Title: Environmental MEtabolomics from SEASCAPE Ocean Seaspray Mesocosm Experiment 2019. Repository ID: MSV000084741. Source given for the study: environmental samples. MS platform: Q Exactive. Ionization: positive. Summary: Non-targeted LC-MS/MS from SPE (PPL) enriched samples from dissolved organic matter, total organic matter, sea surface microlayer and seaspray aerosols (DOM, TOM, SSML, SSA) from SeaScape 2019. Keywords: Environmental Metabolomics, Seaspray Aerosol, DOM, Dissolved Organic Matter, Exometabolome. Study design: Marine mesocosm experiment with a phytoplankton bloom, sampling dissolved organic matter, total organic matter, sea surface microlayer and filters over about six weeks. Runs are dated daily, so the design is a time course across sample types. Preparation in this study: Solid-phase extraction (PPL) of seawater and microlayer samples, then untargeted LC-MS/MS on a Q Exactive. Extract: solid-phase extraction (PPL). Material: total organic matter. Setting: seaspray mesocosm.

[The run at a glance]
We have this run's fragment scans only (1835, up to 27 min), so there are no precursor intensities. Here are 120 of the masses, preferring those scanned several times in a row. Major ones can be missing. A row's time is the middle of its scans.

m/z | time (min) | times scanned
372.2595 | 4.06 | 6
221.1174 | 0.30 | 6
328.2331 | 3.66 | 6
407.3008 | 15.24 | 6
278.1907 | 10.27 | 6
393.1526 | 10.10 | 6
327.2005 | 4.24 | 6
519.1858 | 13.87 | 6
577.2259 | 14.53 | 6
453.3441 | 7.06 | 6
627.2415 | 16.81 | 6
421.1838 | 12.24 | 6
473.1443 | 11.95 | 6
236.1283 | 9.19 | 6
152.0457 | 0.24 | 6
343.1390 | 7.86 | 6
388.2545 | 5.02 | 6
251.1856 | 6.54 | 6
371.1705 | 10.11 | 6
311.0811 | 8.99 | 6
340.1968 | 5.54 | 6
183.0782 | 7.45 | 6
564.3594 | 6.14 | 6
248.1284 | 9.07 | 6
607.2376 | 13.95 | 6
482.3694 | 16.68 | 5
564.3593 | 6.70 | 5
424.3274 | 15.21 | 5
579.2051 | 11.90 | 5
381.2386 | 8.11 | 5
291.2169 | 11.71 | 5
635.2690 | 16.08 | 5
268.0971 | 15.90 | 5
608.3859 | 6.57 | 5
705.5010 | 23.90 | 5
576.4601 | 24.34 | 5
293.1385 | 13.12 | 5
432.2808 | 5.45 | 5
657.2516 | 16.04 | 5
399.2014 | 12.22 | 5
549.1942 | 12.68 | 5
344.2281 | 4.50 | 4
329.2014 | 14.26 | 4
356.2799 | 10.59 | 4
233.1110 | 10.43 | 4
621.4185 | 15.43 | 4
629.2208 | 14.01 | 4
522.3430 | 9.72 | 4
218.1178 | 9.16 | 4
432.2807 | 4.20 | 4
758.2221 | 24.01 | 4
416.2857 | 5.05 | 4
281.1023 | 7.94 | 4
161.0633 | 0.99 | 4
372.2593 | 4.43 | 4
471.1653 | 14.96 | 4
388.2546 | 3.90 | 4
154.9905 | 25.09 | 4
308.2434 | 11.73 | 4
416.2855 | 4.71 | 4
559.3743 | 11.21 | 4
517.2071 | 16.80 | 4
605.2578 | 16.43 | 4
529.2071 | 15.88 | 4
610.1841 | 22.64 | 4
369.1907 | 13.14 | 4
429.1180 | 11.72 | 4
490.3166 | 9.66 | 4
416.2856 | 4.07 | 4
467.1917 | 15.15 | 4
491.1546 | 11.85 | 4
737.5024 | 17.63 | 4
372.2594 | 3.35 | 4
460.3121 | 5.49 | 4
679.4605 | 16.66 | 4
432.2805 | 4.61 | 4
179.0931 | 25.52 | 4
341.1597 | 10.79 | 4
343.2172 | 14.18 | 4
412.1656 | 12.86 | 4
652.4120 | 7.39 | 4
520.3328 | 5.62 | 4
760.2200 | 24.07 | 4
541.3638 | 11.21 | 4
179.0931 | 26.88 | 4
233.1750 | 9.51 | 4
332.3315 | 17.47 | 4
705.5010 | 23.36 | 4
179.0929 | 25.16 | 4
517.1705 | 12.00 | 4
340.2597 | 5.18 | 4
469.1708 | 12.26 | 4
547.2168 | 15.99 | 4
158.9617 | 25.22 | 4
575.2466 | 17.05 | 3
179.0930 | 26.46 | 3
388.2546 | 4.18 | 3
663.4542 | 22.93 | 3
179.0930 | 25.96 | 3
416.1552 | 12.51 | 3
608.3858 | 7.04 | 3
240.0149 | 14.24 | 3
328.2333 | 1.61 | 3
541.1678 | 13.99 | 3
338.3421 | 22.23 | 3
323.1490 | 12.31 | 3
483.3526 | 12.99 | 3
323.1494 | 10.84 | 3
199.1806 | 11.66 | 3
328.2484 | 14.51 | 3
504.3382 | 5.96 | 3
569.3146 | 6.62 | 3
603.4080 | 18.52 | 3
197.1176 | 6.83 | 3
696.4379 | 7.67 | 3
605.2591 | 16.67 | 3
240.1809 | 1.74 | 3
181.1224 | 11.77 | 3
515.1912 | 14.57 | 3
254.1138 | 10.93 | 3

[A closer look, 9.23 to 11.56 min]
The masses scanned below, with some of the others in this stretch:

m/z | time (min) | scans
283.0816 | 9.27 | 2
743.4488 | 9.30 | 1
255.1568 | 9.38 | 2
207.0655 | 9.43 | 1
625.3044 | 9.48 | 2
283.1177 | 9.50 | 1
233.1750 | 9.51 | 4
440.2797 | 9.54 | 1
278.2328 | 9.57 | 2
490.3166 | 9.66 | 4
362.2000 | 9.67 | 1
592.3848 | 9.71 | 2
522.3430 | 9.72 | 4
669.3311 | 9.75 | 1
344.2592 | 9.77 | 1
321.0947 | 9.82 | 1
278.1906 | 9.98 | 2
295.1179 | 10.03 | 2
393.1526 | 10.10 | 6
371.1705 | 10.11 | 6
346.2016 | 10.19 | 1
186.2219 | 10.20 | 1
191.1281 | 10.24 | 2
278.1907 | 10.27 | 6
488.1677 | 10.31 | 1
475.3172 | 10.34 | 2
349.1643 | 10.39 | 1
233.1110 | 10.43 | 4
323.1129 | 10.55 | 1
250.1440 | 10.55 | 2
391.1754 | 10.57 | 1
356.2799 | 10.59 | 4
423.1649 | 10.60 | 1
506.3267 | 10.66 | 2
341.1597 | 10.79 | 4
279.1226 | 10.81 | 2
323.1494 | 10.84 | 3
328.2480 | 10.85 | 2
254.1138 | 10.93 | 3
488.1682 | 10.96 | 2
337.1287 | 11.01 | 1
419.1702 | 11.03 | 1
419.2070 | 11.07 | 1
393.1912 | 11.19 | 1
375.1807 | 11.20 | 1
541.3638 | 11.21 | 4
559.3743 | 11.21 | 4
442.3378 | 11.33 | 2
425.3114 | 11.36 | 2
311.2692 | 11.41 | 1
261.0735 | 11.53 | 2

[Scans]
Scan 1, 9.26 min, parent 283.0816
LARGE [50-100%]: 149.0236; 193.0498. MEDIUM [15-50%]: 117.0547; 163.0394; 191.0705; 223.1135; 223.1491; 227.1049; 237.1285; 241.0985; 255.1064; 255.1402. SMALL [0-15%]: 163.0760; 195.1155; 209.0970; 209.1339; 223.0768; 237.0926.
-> C13H15O7+; most likely C13H14O7 as [M+H]+. No structure assigned. A better scan would help confirm this. Estimated probability 0.75.

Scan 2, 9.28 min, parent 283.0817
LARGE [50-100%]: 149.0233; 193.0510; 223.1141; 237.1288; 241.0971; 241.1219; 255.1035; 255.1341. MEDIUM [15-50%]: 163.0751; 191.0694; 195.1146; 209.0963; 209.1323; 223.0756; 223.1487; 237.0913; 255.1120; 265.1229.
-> C13H15O7+; most likely C13H14O7 as [M+H]+. No structure assigned.

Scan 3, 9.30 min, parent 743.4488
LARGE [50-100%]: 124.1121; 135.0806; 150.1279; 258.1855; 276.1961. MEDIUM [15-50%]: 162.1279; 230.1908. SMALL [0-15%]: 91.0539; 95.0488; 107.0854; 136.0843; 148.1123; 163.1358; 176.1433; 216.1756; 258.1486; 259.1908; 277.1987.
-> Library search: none. Tentative formulas, best first: C41H63N2O10+ 0.20. Low-mass fragments fit 162.1279 C11H16N+, 150.1279 C10H16N+, 135.0806 C9H11O+, 124.1121 C8H14N+.

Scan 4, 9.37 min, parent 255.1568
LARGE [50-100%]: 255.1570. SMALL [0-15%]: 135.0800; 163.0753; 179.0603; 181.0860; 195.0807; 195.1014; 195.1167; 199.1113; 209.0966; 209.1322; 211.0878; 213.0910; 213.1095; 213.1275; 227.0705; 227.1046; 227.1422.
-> Ion formula probably C12H24NaO4+.

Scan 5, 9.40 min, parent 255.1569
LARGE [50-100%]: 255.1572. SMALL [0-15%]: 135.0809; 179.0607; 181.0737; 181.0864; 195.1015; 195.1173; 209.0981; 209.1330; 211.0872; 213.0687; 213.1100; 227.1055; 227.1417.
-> Ion formula probably C12H24NaO4+.

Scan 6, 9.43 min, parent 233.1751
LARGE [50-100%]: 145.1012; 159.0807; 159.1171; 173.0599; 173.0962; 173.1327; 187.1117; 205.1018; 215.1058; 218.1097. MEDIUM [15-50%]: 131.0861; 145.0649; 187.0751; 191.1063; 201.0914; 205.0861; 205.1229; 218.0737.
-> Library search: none. Formula: undetermined.

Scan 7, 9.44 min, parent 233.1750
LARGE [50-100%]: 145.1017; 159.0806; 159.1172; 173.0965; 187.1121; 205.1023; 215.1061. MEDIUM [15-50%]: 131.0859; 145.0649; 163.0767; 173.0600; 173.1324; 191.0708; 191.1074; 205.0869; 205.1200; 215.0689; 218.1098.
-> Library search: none. Formula: undetermined.

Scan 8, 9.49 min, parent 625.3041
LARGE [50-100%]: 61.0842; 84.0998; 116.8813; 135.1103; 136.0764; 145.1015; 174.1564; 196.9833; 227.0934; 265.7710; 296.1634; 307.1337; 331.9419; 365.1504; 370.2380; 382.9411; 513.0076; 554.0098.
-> Ion formula probably C26H50NaO15+. This ion alone may not settle the call.

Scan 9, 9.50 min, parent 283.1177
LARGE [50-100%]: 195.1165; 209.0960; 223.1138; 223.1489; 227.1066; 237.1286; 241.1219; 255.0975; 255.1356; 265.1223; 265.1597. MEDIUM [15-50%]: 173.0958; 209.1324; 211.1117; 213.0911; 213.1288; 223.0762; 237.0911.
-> Ion formula probably C14H19O6+. A better scan would help confirm this.

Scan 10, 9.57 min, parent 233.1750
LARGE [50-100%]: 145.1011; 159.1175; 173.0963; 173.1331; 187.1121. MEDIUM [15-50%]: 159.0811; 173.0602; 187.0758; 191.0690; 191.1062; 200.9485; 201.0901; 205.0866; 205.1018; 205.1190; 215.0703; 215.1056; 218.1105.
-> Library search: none. Formula: undetermined.

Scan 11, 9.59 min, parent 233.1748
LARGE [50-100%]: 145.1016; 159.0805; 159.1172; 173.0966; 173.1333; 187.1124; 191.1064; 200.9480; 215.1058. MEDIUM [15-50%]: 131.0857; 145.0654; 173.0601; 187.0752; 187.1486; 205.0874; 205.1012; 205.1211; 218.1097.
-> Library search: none. Formula: undetermined.

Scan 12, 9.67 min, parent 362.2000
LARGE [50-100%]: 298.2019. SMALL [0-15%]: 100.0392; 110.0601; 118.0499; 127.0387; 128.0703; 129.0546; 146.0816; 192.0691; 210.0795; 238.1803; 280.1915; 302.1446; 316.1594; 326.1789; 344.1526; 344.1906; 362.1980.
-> Ion C17H32NO5S+; neutral C17H31NO5S, RDBE 3; structure open.

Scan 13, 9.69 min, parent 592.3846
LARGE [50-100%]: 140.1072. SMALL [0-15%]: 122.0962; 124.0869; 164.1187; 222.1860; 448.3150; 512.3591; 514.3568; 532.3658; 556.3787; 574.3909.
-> Ion formula probably C33H54NO8+. A better scan would help confirm this. Estimated probability 0.89.

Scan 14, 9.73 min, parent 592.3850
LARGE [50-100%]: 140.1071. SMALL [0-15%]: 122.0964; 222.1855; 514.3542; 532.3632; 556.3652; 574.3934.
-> Ion formula probably C33H54NO8+. A better scan would help confirm this. Estimated probability 0.89.

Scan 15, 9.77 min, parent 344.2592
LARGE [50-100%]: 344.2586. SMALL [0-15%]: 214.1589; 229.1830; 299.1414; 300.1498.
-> The ion is C22H34NO2+. A better scan would help confirm this. Estimated probability 0.91.

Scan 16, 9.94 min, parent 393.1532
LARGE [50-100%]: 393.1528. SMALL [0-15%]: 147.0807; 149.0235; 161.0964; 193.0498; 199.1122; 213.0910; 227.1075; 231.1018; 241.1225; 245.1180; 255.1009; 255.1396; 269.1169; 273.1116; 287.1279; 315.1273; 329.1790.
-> C18H26NaO8+; most likely C18H26O8 as [M+Na]+. No structure assigned. Estimated probability 0.85. Likely class: Benzene and substituted derivatives. A better scan would help confirm this.

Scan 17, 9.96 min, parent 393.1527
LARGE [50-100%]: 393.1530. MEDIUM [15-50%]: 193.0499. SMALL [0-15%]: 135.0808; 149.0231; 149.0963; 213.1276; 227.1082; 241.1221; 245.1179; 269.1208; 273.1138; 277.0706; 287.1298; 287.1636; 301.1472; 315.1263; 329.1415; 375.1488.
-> Ion formula probably C18H26NaO8+. A better scan would help confirm this. Estimated probability 0.81.

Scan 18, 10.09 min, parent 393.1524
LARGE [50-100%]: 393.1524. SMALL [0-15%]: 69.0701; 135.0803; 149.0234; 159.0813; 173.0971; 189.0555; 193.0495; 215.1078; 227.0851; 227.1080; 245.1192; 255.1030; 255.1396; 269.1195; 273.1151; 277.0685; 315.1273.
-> C18H26NaO8+; most likely C18H26O8 as [M+Na]+. No structure assigned. A better scan would help confirm this. Estimated probability 0.91.

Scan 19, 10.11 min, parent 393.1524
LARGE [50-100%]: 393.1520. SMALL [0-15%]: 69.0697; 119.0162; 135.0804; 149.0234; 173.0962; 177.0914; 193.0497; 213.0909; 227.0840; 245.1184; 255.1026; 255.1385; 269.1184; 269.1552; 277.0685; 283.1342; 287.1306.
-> Ion formula probably C18H26NaO8+. Estimated probability 0.51.

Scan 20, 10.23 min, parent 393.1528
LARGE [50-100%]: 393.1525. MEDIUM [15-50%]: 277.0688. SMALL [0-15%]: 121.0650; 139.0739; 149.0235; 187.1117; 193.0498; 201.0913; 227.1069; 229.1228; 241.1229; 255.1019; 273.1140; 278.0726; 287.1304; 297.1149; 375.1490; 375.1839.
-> C18H26NaO8+; most likely C18H26O8 as [M+Na]+. No structure assigned. A better scan would help confirm this. Estimated probability 0.91.

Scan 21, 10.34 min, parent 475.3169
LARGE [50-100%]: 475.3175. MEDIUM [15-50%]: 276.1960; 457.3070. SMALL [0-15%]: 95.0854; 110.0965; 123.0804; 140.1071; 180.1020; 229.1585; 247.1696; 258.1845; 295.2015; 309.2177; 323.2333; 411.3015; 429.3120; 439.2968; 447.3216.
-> The ion is C27H43N2O5+. Estimated probability 0.96.

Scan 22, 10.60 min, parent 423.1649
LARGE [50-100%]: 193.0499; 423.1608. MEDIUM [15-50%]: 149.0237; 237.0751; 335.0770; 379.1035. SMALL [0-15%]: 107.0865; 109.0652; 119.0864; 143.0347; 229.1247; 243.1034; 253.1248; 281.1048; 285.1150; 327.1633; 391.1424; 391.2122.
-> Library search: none. Formula: undetermined. Low-mass fragments fit 109.0652 C7H9O+.

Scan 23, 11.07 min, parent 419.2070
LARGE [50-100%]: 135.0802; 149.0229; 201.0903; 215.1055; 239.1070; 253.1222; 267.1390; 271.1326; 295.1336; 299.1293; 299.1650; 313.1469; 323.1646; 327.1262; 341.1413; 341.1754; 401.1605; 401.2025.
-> Ion formula probably C23H31O7+. Estimated probability 0.81.

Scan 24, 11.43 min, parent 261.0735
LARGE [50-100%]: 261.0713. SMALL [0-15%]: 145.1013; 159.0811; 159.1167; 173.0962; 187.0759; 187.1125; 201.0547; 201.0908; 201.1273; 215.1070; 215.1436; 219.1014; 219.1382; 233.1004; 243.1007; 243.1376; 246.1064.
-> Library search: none. Formula: undetermined.

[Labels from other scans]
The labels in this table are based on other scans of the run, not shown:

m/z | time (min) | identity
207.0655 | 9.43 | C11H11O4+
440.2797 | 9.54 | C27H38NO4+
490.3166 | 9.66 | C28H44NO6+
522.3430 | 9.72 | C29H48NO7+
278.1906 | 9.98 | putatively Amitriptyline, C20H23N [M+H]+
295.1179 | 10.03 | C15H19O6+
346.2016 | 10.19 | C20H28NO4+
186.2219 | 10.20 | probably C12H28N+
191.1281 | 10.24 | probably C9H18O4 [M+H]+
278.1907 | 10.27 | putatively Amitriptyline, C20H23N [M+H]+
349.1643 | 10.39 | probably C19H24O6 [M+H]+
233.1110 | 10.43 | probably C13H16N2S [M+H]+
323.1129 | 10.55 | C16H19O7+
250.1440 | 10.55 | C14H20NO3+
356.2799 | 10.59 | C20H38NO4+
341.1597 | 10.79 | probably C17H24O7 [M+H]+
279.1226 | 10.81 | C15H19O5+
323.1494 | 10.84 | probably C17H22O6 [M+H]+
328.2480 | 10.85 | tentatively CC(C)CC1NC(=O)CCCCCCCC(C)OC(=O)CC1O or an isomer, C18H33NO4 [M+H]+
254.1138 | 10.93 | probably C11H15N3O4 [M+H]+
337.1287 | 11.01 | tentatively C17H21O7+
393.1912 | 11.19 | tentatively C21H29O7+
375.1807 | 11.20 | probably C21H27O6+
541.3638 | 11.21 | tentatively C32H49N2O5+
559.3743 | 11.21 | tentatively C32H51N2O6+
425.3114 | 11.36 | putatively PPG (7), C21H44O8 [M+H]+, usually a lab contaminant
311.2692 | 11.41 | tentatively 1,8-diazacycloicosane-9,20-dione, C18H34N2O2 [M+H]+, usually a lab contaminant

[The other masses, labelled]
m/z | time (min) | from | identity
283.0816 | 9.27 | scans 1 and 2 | probably C13H14O7 [M+H]+
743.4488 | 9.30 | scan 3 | no label
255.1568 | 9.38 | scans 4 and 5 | tentatively C12H24NaO4+
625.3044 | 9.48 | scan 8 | tentatively C26H50NaO15+
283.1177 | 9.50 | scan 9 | tentatively C14H19O6+
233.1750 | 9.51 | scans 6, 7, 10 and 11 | no label
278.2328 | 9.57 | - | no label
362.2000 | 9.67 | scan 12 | C17H32NO5S+
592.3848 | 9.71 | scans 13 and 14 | tentatively C33H54NO8+
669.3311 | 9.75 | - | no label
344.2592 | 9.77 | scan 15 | probably C22H34NO2+
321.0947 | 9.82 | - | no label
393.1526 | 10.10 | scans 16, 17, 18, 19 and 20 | probably C18H26O8 [M+Na]+
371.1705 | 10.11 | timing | probably [M+H]+ of the molecule that gives 393.1526 (C18H26O8)
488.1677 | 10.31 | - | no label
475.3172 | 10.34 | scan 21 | C27H43N2O5+
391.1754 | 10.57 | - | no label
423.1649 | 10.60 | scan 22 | no label
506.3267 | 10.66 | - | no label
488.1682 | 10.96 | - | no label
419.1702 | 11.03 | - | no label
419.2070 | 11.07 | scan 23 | tentatively C23H31O7+
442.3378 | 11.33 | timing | probably [M+NH4]+ of the molecule that gives 425.3114 (putatively PPG (7)), usually a lab contaminant
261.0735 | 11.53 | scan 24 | no label

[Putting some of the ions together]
- At 10.10 min, 2 masses probably come from one molecule, C18H26O8: 393.1526 [M+Na]+ and 371.1705 [M+H]+.
- At 11.36 min, 2 masses probably come from one molecule, putatively PPG (7) (C21H44O8), usually a lab contaminant: 425.3114 [M+H]+ and 442.3378 [M+NH4]+.